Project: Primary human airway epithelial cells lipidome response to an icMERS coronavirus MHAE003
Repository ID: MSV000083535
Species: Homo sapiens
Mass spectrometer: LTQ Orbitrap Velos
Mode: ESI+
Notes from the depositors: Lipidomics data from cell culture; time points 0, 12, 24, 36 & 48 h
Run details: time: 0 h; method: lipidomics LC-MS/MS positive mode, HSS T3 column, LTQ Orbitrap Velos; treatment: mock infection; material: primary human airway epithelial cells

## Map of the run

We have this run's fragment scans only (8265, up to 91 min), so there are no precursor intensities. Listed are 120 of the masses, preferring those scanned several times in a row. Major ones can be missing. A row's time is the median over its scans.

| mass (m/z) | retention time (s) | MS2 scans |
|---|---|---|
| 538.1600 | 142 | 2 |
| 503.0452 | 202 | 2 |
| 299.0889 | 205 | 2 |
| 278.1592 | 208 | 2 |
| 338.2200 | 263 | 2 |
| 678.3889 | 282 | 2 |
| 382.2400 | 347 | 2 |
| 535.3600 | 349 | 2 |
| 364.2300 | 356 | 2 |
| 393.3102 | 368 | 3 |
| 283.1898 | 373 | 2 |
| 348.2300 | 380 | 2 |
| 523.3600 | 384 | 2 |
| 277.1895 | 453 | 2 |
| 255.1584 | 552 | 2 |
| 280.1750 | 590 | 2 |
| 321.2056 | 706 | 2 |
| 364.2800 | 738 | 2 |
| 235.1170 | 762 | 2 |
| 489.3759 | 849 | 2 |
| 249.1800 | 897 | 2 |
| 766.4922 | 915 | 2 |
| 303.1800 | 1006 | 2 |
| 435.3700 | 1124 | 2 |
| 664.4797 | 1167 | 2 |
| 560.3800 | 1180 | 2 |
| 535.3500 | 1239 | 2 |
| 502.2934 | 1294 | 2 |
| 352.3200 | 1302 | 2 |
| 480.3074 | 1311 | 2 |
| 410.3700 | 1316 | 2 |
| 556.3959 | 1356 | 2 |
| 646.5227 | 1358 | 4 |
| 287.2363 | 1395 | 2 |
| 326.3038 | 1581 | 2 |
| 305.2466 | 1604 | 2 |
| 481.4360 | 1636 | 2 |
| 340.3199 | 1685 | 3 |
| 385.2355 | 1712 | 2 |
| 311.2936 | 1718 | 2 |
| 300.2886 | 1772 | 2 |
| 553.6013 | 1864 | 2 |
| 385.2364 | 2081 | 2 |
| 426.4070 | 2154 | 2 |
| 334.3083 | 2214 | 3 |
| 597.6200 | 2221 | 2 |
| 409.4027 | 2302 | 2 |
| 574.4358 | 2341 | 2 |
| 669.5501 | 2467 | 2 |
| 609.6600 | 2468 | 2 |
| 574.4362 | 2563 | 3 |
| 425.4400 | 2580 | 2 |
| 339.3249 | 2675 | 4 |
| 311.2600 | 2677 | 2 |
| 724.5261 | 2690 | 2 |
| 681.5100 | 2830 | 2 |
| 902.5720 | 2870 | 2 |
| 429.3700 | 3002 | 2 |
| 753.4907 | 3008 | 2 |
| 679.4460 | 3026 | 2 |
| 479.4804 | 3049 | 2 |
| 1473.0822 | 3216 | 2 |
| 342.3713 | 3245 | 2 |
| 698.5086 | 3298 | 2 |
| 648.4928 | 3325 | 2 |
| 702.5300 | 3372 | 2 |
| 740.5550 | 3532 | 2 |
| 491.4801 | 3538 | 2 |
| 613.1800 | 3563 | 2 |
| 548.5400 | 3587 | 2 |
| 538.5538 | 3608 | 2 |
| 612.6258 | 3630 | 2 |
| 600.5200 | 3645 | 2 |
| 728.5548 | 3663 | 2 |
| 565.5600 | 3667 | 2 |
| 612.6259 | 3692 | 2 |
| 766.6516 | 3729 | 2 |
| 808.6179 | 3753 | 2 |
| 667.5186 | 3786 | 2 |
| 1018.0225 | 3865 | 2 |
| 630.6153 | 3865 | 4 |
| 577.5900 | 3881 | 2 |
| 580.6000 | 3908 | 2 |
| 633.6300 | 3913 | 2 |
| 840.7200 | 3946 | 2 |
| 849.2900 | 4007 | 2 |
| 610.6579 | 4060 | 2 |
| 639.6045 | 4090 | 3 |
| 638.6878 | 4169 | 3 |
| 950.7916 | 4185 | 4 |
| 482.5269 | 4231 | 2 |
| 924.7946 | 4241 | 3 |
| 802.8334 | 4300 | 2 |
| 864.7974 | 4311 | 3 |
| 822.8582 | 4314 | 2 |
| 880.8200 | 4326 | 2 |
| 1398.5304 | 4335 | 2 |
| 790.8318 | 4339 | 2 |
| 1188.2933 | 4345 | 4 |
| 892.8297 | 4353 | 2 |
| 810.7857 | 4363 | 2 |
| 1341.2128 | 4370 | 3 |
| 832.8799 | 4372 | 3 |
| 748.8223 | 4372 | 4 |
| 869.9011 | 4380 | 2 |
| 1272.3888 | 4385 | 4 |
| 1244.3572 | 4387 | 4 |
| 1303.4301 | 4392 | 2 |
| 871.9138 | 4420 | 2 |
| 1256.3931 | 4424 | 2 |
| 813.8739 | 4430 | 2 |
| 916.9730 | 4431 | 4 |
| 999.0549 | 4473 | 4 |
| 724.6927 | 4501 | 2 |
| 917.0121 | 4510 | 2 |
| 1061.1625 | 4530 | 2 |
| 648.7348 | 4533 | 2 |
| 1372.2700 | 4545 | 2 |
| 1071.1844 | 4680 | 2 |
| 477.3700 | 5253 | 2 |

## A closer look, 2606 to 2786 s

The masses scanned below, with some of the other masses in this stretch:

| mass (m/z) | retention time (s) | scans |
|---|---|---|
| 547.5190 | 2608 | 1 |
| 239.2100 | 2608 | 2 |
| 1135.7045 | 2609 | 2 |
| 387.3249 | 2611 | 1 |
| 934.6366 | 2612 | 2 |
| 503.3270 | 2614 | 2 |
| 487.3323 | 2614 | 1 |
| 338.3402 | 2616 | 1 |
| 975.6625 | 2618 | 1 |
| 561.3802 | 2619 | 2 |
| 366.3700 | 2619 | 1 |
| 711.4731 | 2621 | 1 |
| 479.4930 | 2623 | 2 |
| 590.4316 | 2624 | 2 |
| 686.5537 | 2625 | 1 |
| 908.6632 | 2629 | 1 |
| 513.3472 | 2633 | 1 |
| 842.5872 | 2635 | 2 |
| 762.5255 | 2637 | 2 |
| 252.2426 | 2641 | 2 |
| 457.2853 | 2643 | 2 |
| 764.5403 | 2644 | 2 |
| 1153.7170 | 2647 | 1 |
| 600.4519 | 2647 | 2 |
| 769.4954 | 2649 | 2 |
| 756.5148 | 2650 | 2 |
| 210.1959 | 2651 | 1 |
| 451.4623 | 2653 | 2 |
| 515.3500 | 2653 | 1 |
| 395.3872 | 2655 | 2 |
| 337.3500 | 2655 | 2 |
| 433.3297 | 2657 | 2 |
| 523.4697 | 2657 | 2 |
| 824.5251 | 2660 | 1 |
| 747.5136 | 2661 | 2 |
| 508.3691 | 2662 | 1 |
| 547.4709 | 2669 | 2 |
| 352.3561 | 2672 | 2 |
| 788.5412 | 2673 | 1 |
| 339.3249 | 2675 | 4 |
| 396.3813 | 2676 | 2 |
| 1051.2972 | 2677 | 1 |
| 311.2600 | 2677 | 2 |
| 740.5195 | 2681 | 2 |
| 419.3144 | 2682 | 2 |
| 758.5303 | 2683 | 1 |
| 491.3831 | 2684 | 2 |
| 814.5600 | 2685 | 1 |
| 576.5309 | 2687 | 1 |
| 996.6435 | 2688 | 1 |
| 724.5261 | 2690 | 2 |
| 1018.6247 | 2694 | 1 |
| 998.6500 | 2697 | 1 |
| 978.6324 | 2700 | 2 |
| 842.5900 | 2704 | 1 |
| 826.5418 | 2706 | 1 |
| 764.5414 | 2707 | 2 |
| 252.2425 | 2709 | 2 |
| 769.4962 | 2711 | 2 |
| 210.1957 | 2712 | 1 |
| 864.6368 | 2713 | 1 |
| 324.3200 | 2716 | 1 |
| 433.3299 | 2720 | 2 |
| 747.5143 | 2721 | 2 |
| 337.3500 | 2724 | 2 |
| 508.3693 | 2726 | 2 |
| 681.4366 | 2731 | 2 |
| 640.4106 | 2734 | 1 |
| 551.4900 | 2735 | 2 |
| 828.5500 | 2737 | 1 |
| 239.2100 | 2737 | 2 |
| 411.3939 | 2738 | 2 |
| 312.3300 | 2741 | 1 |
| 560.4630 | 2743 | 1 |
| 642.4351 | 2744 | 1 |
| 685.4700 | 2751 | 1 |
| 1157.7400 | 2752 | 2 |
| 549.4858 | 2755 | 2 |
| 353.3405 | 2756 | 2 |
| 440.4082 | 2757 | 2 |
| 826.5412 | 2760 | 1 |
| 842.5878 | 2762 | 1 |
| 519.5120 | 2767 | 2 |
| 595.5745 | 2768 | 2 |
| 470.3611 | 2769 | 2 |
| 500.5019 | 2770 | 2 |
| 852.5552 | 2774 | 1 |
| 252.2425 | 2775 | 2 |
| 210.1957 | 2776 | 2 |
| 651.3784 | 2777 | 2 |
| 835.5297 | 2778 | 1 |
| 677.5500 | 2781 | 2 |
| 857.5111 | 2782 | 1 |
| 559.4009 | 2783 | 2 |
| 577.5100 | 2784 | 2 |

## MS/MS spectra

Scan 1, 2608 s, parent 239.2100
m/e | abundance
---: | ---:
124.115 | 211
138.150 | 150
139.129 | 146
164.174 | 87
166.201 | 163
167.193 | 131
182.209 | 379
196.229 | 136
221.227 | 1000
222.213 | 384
The ion is C14H27N2O+. This scan alone may not settle the call. Some main peaks are unassigned, so the spectrum may be mixed.

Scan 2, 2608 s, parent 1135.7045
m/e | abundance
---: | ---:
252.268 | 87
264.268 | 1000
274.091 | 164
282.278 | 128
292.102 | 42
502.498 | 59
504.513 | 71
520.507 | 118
[M+H-H2O]+ of C57H104N2O21; a weak lead is GM3 d18:1/16:0, CCCCCCCCCCCCCC=CC(O)C(COC1OC(CO)C(OC2OC(CO)C(O)C(OC3(C(=O)O)CC(O)C(NC(C)=O)C(C(O)C(O)CO)O3)C2O)C(O)C1O)NC(=O)CCCCCCCCCCCCCCC or something close to it. (p = 0.51). Class: Sphingolipids.
Annotated peaks:
  252.268 C17H34N+
  264.268 C18H34N+
  274.091 C11H16NO7+
  282.278 C18H36NO+
  292.102 C11H18NO8+
  502.498 C34H64NO+
  504.513 C34H66NO+
Candidates for C57H104N2O21 [M+H-H2O]+, with the chance of each:
  0.30 GM3 d18:1/16:0, CCCCCCCCCCCCCC=CC(O)C(COC1OC(CO)C(OC2OC(CO)C(O)C(OC3(C(=O)O)CC(O)C(NC(C)=O)C(C(O)C(O)CO)O3)C2O)C(O)C1O)NC(=O)CCCCCCCCCCCCCCC
  0.70 something else

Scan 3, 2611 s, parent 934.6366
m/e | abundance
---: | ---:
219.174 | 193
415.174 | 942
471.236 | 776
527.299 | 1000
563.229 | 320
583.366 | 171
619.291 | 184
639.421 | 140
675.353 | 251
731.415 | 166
[M+NH4]+ of C56H84O10; best candidate, uncertain: CC(C)(C)c1cc(CCC(=O)OCC(CO)(COC(=O)CCc2cc(C(C)(C)C)c(O)c(C(C)(C)C)c2)COC(=O)CCc2cc(C(C)(C)C)c(O)c(C(C)(C)C)c2)cc(C(C)(C)C)c1O. (p = 0.68).
Annotated peaks:
  219.174 C15H23O+
  415.174 C23H27O7+
  471.236 C27H35O7+
  527.299 C31H43O7+
  583.366 C38H49NO4+•
  639.421 C39H59O7+
Candidates for C56H84O10 [M+NH4]+, with the chance of each:
  0.68 CC(C)(C)c1cc(CCC(=O)OCC(CO)(COC(=O)CCc2cc(C(C)(C)C)c(O)c(C(C)(C)C)c2)COC(=O)CCc2cc(C(C)(C)C)c(O)c(C(C)(C)C)c2)cc(C(C)(C)C)c1O
  0.32 something else

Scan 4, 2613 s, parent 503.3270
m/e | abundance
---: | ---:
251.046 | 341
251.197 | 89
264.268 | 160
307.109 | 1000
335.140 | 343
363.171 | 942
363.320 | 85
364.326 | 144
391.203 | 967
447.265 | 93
[M+H]+ of C30H47O4P; best candidate, uncertain: bis(2,4-ditert-butylphenyl) ethyl phosphate, CCOP(=O)(Oc1ccc(C(C)(C)C)cc1C(C)(C)C)Oc1ccc(C(C)(C)C)cc1C(C)(C)C. (p = 0.63). Class: Organic phosphoric acids and derivatives.
Annotated peaks:
  251.046 C12H12O4P+
  307.109 C16H20O4P+
  335.140 C18H24O4P+
  363.171 C20H28O4P+
  391.203 C22H32O4P+
  447.265 C26H40O4P+
Candidates for C30H47O4P [M+H]+, with the chance of each:
  0.63 bis(2,4-ditert-butylphenyl) ethyl phosphate, CCOP(=O)(Oc1ccc(C(C)(C)C)cc1C(C)(C)C)Oc1ccc(C(C)(C)C)cc1C(C)(C)C
  0.37 something else

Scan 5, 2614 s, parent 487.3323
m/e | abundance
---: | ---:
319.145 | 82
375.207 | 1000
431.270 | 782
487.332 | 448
Ion C30H48O3P+, likely [M+H]+ of C30H47O3P; structure open. (p = 0.96). Class: Benzene and substituted derivatives.
Annotated peaks:
  319.145 C18H24O3P+
  375.207 C22H32O3P+
  431.270 C26H40O3P+
  487.332 C30H48O3P+ (precursor)
Candidates for C30H47O3P [M+H]+, with the chance of each:
  0.08 CCP(=O)(Oc1ccc(C(C)(C)C)cc1C(C)(C)C)Oc1ccc(C(C)(C)C)cc1C(C)(C)C (in silico)
  0.06 bis(2,4-ditert-butyl-6-methylphenyl) hydrogen phosphite, Cc1cc(C(C)(C)C)cc(C(C)(C)C)c1OP(O)Oc1c(C)cc(C(C)(C)C)cc1C(C)(C)C
  0.04 bis(2,4-ditert-butylphenyl) ethyl phosphite, CCOP(Oc1ccc(C(C)(C)C)cc1C(C)(C)C)Oc1ccc(C(C)(C)C)cc1C(C)(C)C
  0.04 bis(2,6-ditert-butyl-4-methylphenyl) hydrogen phosphite, Cc1cc(C(C)(C)C)c(OP(O)Oc2c(C(C)(C)C)cc(C)cc2C(C)(C)C)c(C(C)(C)C)c1
  0.78 something else

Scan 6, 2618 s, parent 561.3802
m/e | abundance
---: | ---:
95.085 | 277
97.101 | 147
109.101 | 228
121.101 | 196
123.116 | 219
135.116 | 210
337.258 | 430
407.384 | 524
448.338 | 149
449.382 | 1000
Fragments with one fitting formula: 135.116 C10H15+, 123.116 C9H15+, 121.101 C9H13+, 109.101 C8H13+, 97.101 C7H13+, 95.085 C7H11+. No confident formula. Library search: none.

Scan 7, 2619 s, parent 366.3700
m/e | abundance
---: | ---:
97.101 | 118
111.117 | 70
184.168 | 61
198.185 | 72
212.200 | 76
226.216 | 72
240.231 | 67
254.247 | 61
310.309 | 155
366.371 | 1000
Ion C24H48NO+, likely [M+H]+ of C24H47NO; structure open. (p = 0.77).
Annotated peaks:
  97.101 C7H13+
  111.117 C8H15+
  184.168 C11H22NO+
  198.185 C12H24NO+
  212.200 C13H26NO+
  226.216 C14H28NO+
  240.231 C15H30NO+
  254.247 C16H32NO+
  310.309 C20H40NO+
  366.371 C24H48NO+ (precursor)

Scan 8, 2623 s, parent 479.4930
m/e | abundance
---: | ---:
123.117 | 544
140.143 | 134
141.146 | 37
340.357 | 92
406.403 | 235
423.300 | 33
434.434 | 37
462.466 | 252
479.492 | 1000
The ion is C31H63N2O+. (p = 0.98).
Annotated peaks:
  123.117 C9H15+
  140.143 C9H18N+
  340.357 C22H46NO+
  406.403 C27H52NO+
  434.434 C29H56NO+
  462.466 C31H60NO+
  479.492 C31H63N2O+ (precursor)

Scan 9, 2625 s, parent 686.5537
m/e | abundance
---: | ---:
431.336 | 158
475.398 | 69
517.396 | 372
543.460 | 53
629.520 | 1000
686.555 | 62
Tentative formulas, best first: C39H76NO8+, score 0.54. The first would be C39H75NO8 as [M+H]+. If C39H76NO8+: fragments: 543.460 C32H63O6+, 475.398 C27H55O6+, 431.336 C24H47O6+. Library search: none.

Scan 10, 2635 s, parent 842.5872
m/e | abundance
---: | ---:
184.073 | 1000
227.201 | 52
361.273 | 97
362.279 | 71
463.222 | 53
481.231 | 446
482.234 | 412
Probably PS 40:3, C46H84NO10P, as [M+H]+. (p = 0.77).
Annotated peaks:
  184.073 C5H15NO4P+
  227.201 C14H27O2+
  361.273 C23H37O3+
  362.279 C19H41NO3P+
  463.222 C25H36O6P+

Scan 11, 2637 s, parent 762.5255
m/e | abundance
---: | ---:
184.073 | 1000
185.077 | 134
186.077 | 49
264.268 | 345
Ion C40H77NO10P+, likely [M+H]+ of C40H76NO10P; structure open. (p = 0.94). Class: Glycerophospholipids.
Annotated peaks:
  184.073 C5H15NO4P+
  264.268 C18H34N+

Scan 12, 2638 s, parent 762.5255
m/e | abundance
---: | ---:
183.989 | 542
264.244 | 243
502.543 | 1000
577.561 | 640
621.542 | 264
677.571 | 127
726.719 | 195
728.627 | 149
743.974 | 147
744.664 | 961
The ion is C40H77NO10P+. This scan alone may not settle the call.

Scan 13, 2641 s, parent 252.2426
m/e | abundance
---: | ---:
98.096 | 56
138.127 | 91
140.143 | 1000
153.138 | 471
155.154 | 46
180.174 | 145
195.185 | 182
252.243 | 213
Ion C15H30N3+, likely [M+H]+ of C15H29N3; structure open. (p = 0.98).
Annotated peaks:
  98.096 C6H12N+
  138.127 C9H16N+
  140.143 C9H18N+
  153.138 C9H17N2+
  155.154 C9H19N2+
  180.174 C12H22N+
  195.185 C12H23N2+
  252.243 C15H30N3+ (precursor)

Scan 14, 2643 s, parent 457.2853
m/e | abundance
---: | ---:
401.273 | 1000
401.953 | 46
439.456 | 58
Best ion formula, uncertain: C28H42O3P+. This scan alone may not settle the call. Some main peaks are unassigned, so the spectrum may be mixed.

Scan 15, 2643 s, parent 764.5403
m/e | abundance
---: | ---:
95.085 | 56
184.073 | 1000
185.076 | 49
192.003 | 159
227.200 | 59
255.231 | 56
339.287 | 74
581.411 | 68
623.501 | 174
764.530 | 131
Probably PS 34:0, C40H78NO10P, as [M+H]+. (p = 0.72).
Annotated peaks:
  95.085 C7H11+
  184.073 C5H15NO4P+
  227.200 C14H27O2+
  255.231 C16H31O2+
  339.287 C21H39O3+
  623.501 C34H72O7P+

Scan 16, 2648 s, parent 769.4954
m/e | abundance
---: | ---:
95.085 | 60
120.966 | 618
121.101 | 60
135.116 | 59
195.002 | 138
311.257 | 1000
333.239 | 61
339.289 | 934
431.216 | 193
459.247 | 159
Best ion formula, uncertain: C40H75NaO10P+. (p = 0.69). Class: Glycerophospholipids.
Annotated peaks:
  95.085 C7H11+
  121.101 C9H13+
  135.116 C10H15+
  195.002 C3H9NaO6P+
  311.257 C19H35O3+
  333.239 C19H34NaO3+
  339.289 C21H39O3+

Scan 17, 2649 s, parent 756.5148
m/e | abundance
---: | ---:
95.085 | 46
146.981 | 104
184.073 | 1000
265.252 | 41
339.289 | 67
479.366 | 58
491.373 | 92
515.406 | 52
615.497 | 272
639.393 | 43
Best ion formula, uncertain: C41H75NO9P+. (p = 0.82). Class: Glycerophospholipids.
Annotated peaks:
  95.085 C7H11+
  184.073 C5H15NO4P+
  265.252 C18H33O+
  339.289 C21H39O3+
  479.366 C29H52O3P+
  491.373 C30H51O5+
  515.406 C33H55O4+
  615.497 C39H67O5+

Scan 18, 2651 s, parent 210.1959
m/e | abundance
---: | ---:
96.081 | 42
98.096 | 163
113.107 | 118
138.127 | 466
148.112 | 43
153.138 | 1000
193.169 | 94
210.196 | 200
Ion C12H24N3+, likely [M+H]+ of C12H23N3; structure open. (p = 0.85).
Annotated peaks:
  96.081 C6H10N+
  98.096 C6H12N+
  113.107 C6H13N2+
  138.127 C9H16N+
  153.138 C9H17N2+
  193.169 C12H21N2+
  210.196 C12H24N3+ (precursor)

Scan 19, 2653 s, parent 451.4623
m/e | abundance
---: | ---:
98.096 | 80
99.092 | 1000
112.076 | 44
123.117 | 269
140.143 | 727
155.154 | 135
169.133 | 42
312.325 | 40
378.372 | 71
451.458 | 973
Best ion formula, uncertain: C29H59N2O+. (p = 0.61).
Annotated peaks:
  98.096 C6H12N+
  99.092 C5H11N2+
  112.076 C6H10NO+
  123.117 C9H15+
  140.143 C9H18N+
  155.154 C9H19N2+
  169.133 C9H17N2O+
  312.325 C20H42NO+
  378.372 C25H48NO+
  451.458 C29H59N2O+ (precursor)
Candidates for C29H58N2O [M+H]+, with the chance of each:
  0.16 CCCCCCCCCCCCCCCCCCCC(=O)NC1CC(C)(C)NC(C)(C)C1 (in silico)
  0.84 something else

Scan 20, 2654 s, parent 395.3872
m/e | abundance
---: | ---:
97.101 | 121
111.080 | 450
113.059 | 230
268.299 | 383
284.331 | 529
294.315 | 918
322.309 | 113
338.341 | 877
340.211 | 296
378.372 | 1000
Fragments with one fitting formula: 97.101 C7H13+. No confident formula. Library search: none.

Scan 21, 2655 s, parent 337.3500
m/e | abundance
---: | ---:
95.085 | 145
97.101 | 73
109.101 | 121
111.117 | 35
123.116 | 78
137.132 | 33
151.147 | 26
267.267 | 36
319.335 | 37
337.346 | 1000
Fragments with one fitting formula: 137.132 C10H17+, 123.116 C9H15+, 111.117 C8H15+, 109.101 C8H13+, 97.101 C7H13+, 95.085 C7H11+. No confident formula. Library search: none.

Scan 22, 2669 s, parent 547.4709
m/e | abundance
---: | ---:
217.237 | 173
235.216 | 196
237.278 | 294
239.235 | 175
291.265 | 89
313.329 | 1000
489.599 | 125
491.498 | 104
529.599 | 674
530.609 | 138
The ion is C35H63O4+. This scan alone may not settle the call.

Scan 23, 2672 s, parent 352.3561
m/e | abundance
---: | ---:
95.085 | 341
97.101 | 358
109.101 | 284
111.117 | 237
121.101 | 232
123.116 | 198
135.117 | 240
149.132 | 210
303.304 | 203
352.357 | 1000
The ion is C23H46NO+. (p = 0.98).
Annotated peaks:
  95.085 C7H11+
  97.101 C7H13+
  109.101 C8H13+
  111.117 C8H15+
  121.101 C9H13+
  123.116 C9H15+
  135.117 C10H15+
  149.132 C11H17+
  303.304 C22H39+
  352.357 C23H46NO+ (precursor)

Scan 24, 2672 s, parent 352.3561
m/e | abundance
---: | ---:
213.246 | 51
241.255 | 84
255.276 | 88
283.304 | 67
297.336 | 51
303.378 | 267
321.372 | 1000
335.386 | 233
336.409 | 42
The ion is C23H46NO+. This scan alone may not settle the call. Some main peaks are unassigned, so the spectrum may be mixed.

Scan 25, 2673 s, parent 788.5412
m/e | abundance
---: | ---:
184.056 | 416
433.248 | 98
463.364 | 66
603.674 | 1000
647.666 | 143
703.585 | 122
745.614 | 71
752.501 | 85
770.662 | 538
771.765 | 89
Best ion formula, uncertain: C42H79NO10P+. Some main peaks are unassigned, so the spectrum may be mixed.

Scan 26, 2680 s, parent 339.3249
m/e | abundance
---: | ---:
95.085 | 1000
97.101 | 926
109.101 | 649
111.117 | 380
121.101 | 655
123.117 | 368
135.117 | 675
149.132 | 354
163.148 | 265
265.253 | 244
Ion C22H43O2+, likely [M+H]+ of C22H42O2; structure open. (p = 0.92).
Annotated peaks:
  95.085 C7H11+
  97.101 C7H13+
  109.101 C8H13+
  111.117 C8H15+
  121.101 C9H13+
  123.117 C9H15+
  135.117 C10H15+
  149.132 C11H17+
  163.148 C12H19+
  265.253 C18H33O+

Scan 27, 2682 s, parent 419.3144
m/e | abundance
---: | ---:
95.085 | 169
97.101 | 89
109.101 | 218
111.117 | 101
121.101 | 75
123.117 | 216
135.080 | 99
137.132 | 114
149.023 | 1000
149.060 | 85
Ion C26H43O4+, likely [M+H]+ of C26H42O4; structure open. (p = 0.92). Class: Benzene and substituted derivatives.
Annotated peaks:
  95.085 C7H11+
  97.101 C7H13+
  109.101 C8H13+
  111.117 C8H15+
  121.101 C9H13+
  123.117 C9H15+
  135.080 C9H11O+
  137.132 C10H17+
  149.023 C8H5O3+
  149.060 C9H9O2+
Candidates for C26H42O4 [M+H]+, with the chance of each:
  0.24 Diisononyl phthalate, CC(C)CCCCCCOC(=O)c1ccccc1C(=O)OCCCCCCC(C)C
  0.07 2-(16-methylheptadecoxycarbonyl)benzoic acid, CC(C)CCCCCCCCCCCCCCCOC(=O)c1ccccc1C(=O)O
  0.06 2-octadecoxycarbonylbenzoic acid, CCCCCCCCCCCCCCCCCCOC(=O)c1ccccc1C(=O)O
  0.04 Octyl decyl phthalate, CCCCCCCCCCOC(=O)c1ccccc1C(=O)OCCCCCCCC
  0.03 bis(2,3-dimethylheptan-2-yl) benzene-1,2-dicarboxylate, CCCCC(C)C(C)(C)OC(=O)c1ccccc1C(=O)OC(C)(C)C(C)CCCC
  0.56 something else

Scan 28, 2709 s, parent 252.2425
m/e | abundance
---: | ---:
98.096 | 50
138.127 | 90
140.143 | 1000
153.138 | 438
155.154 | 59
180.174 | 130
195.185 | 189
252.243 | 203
Ion C15H30N3+, likely [M+H]+ of C15H29N3; structure open. (p = 0.98).
Annotated peaks:
  98.096 C6H12N+
  138.127 C9H16N+
  140.143 C9H18N+
  153.138 C9H17N2+
  155.154 C9H19N2+
  180.174 C12H22N+
  195.185 C12H23N2+
  252.243 C15H30N3+ (precursor)

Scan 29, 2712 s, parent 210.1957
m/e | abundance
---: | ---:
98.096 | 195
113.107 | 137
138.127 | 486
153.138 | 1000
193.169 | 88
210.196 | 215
Ion C12H24N3+, likely [M+H]+ of C12H23N3; structure open. (p = 0.85).
Annotated peaks:
  98.096 C6H12N+
  113.107 C6H13N2+
  138.127 C9H16N+
  153.138 C9H17N2+
  193.169 C12H21N2+
  210.196 C12H24N3+ (precursor)

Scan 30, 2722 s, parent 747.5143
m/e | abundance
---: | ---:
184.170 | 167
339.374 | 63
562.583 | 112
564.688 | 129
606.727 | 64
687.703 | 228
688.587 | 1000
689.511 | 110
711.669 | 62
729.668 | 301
Best ion formula, uncertain: C40H76O10P+. This ion alone may not settle the call. Some main peaks are unassigned, so the spectrum may be mixed.

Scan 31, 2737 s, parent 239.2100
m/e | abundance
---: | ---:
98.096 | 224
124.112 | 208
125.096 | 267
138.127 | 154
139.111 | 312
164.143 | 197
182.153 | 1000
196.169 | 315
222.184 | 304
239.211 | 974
Ion C14H27N2O+, likely [M+H]+ of C14H26N2O; structure open. (p = 0.71).
Annotated peaks:
  98.096 C6H12N+
  124.112 C8H14N+
  125.096 C8H13O+
  138.127 C9H16N+
  139.111 C9H15O+
  164.143 C11H18N+
  182.153 C11H20NO+
  196.169 C12H22NO+
  222.184 C14H24NO+
  239.211 C14H27N2O+ (precursor)

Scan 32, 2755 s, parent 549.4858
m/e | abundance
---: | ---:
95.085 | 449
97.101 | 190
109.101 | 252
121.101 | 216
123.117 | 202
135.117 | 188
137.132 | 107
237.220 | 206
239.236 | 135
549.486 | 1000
Ion C35H65O4+, likely [M+H-H2O]+ of C35H66O5; structure open. (p = 0.92). Class: Glycerolipids.
Annotated peaks:
  95.085 C7H11+
  97.101 C7H13+
  109.101 C8H13+
  121.101 C9H13+
  123.117 C9H15+
  135.117 C10H15+
  137.132 C10H17+
  237.220 C16H29O+
  239.236 C16H31O+
  549.486 C35H65O4+ (precursor)

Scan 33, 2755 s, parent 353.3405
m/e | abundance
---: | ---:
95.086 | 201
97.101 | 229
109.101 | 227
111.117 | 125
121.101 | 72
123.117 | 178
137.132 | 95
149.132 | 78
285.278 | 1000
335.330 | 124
Ion C23H45O2+, likely [M+H]+ of C23H44O2; structure open. (p = 0.88).
Annotated peaks:
  95.086 C7H11+
  97.101 C7H13+
  109.101 C8H13+
  111.117 C8H15+
  121.101 C9H13+
  123.117 C9H15+
  137.132 C10H17+
  149.132 C11H17+
  285.278 C18H37O2+
  335.330 C23H43O+

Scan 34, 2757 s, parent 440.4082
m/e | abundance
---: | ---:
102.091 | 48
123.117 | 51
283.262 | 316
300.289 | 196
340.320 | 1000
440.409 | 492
Ion C27H54NO3+, likely [M+H]+ of C27H53NO3; structure open. (p = 0.95).
Annotated peaks:
  102.091 C5H12NO+
  123.117 C9H15+
  283.262 C18H35O2+
  300.289 C18H38NO2+
  340.320 C21H42NO2+
  440.409 C27H54NO3+ (precursor)
Candidates for C27H53NO3 [M+H]+, with the chance of each:
  0.20 CCCCCCCCCCCCCCCC(=O)OCCN1C(C)(C)CC(O)CC1(C)C (in silico)
  0.80 something else

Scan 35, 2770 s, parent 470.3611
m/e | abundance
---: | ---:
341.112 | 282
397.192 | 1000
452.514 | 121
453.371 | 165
Best ion formula, uncertain: C30H48NO3+. This scan alone may not settle the call. Some main peaks are unassigned, so the spectrum may be mixed.

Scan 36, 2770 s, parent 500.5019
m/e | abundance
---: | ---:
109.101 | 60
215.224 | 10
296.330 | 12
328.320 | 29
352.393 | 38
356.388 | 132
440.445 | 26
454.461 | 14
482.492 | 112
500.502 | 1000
The ion is C31H66NO3+. (p = 0.95).
Annotated peaks:
  109.101 C8H13+
  296.330 C20H42N+
  328.320 C20H42NO2+
  352.393 C24H50N+
  356.388 C23H50NO+
  440.445 C28H58NO2+
  454.461 C29H60NO2+
  482.492 C31H64NO2+
  500.502 C31H66NO3+ (precursor)

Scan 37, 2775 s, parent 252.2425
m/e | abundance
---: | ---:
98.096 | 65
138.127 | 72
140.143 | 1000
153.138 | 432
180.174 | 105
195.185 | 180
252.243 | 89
Ion C15H30N3+, likely [M+H]+ of C15H29N3; structure open. (p = 0.98).
Annotated peaks:
  98.096 C6H12N+
  138.127 C9H16N+
  140.143 C9H18N+
  153.138 C9H17N2+
  180.174 C12H22N+
  195.185 C12H23N2+
  252.243 C15H30N3+ (precursor)

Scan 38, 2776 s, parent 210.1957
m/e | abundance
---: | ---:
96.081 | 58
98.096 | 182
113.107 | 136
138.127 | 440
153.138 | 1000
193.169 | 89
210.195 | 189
Ion C12H24N3+, likely [M+H]+ of C12H23N3; structure open. (p = 0.85).
Annotated peaks:
  96.081 C6H10N+
  98.096 C6H12N+
  113.107 C6H13N2+
  138.127 C9H16N+
  153.138 C9H17N2+
  193.169 C12H21N2+
  210.195 C12H24N3+ (precursor)

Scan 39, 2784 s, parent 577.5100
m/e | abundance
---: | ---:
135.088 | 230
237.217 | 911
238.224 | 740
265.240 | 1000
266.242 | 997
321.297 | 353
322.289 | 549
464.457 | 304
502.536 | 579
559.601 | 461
No confident formula. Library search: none.

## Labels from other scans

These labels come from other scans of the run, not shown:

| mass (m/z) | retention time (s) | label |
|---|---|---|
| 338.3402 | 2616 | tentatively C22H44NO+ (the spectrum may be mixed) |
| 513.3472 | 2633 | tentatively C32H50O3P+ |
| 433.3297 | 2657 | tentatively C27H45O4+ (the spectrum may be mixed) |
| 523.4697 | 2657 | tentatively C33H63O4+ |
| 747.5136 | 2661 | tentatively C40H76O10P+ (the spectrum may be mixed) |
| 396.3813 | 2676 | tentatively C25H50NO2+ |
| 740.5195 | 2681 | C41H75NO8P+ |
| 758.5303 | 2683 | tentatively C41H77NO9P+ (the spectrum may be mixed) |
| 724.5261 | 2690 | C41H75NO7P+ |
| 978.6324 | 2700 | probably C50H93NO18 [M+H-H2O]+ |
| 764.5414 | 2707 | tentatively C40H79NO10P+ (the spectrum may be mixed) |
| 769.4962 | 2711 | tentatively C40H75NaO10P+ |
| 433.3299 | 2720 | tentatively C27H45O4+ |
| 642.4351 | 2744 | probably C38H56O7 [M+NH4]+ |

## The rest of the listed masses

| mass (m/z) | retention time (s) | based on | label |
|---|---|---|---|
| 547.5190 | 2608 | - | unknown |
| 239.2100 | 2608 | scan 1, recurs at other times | probably C14H27N2O+ (the spectrum may be mixed) (perhaps background, or a peak's tail) |
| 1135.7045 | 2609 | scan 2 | tentatively GM3 d18:1/16:0 or an isomer, C57H104N2O21 [M+H-H2O]+ |
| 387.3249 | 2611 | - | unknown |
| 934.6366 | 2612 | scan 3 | tentatively CC(C)(C)c1cc(CCC(=O)OCC(CO)(COC(=O)CCc2cc(C(C)(C)C)c(O)c(C(C)(C)C)c2)COC(=O)CCc2cc(C(C)(C)C)c(O)c(C(C)(C)C)c2)cc(C(C)(C)C)c1O, C56H84O10 [M+NH4]+, usually a lab contaminant |
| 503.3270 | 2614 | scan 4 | tentatively bis(2,4-ditert-butylphenyl) ethyl phosphate, C30H47O4P [M+H]+, usually a lab contaminant |
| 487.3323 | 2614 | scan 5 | probably C30H47O3P [M+H]+ |
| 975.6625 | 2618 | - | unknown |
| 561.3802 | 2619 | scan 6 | unknown |
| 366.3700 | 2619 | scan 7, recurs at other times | probably C24H47NO [M+H]+ (perhaps background, or a peak's tail) |
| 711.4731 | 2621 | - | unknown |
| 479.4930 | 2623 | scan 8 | C31H63N2O+ |
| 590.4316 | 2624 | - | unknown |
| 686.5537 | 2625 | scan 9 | unknown |
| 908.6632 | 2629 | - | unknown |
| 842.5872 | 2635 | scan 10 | likely PS 40:3, C46H84NO10P [M+H]+ |
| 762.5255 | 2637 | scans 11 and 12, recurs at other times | probably C40H76NO10P [M+H]+ (perhaps background, or a peak's tail) |
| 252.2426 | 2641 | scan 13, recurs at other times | probably C15H29N3 [M+H]+ (perhaps background, or a peak's tail) |
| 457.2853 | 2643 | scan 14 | tentatively C28H42O3P+ (the spectrum may be mixed) |
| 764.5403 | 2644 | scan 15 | likely PS 34:0, C40H78NO10P [M+H]+ |
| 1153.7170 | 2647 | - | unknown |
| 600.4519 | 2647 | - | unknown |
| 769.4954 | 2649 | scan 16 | tentatively C40H75NaO10P+ |
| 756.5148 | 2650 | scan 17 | tentatively C41H75NO9P+ |
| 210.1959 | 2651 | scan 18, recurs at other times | probably C12H23N3 [M+H]+ (perhaps background, or a peak's tail) |
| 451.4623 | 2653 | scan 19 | tentatively C29H59N2O+ |
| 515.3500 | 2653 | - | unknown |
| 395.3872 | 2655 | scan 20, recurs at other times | unknown (perhaps background, or a peak's tail) |
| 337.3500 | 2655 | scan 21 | unknown |
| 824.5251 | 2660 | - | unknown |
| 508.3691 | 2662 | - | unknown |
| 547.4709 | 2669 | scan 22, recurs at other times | probably C35H63O4+ (perhaps background, or a peak's tail) |
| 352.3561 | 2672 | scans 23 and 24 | C23H46NO+ |
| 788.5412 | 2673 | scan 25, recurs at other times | tentatively C42H79NO10P+ (the spectrum may be mixed) (perhaps background, or a peak's tail) |
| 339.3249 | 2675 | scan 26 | probably C22H42O2 [M+H]+ |
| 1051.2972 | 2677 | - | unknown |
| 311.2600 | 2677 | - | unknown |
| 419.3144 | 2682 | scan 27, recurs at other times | probably C26H42O4 [M+H]+ (perhaps background, or a peak's tail) |
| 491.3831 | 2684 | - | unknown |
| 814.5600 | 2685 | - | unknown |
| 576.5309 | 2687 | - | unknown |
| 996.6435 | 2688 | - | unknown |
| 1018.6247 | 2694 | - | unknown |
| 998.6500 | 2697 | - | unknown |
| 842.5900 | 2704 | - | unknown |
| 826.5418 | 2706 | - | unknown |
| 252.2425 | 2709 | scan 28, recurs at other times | probably C15H29N3 [M+H]+ (perhaps background, or a peak's tail) |
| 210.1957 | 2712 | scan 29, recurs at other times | probably C12H23N3 [M+H]+ (perhaps background, or a peak's tail) |
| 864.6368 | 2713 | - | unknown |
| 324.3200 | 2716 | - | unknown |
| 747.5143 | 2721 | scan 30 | tentatively C40H76O10P+ (the spectrum may be mixed) |
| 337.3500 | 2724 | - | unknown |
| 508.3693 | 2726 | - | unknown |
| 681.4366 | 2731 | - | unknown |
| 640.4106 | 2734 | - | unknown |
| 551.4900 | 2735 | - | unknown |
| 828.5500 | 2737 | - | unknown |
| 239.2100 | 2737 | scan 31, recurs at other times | probably C14H26N2O [M+H]+ (perhaps background, or a peak's tail) |
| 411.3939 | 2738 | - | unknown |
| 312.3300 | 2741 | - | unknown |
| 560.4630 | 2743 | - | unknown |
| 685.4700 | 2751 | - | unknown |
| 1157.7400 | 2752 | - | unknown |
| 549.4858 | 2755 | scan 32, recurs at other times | probably C35H66O5 [M+H-H2O]+ (perhaps background, or a peak's tail) |
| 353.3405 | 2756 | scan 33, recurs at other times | probably C23H44O2 [M+H]+ (perhaps background, or a peak's tail) |
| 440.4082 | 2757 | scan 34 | probably C27H53NO3 [M+H]+ |
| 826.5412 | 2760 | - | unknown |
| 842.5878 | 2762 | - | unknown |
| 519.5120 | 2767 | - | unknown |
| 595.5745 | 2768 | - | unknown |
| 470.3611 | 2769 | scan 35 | tentatively C30H48NO3+ (the spectrum may be mixed) |
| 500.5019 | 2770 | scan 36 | C31H66NO3+ |
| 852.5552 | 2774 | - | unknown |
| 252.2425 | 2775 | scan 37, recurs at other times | probably C15H29N3 [M+H]+ (perhaps background, or a peak's tail) |
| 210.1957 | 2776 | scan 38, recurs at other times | probably C12H23N3 [M+H]+ (perhaps background, or a peak's tail) |
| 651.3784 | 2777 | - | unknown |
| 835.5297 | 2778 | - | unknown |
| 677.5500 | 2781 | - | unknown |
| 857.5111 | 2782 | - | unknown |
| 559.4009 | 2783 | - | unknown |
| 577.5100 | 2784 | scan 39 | unknown |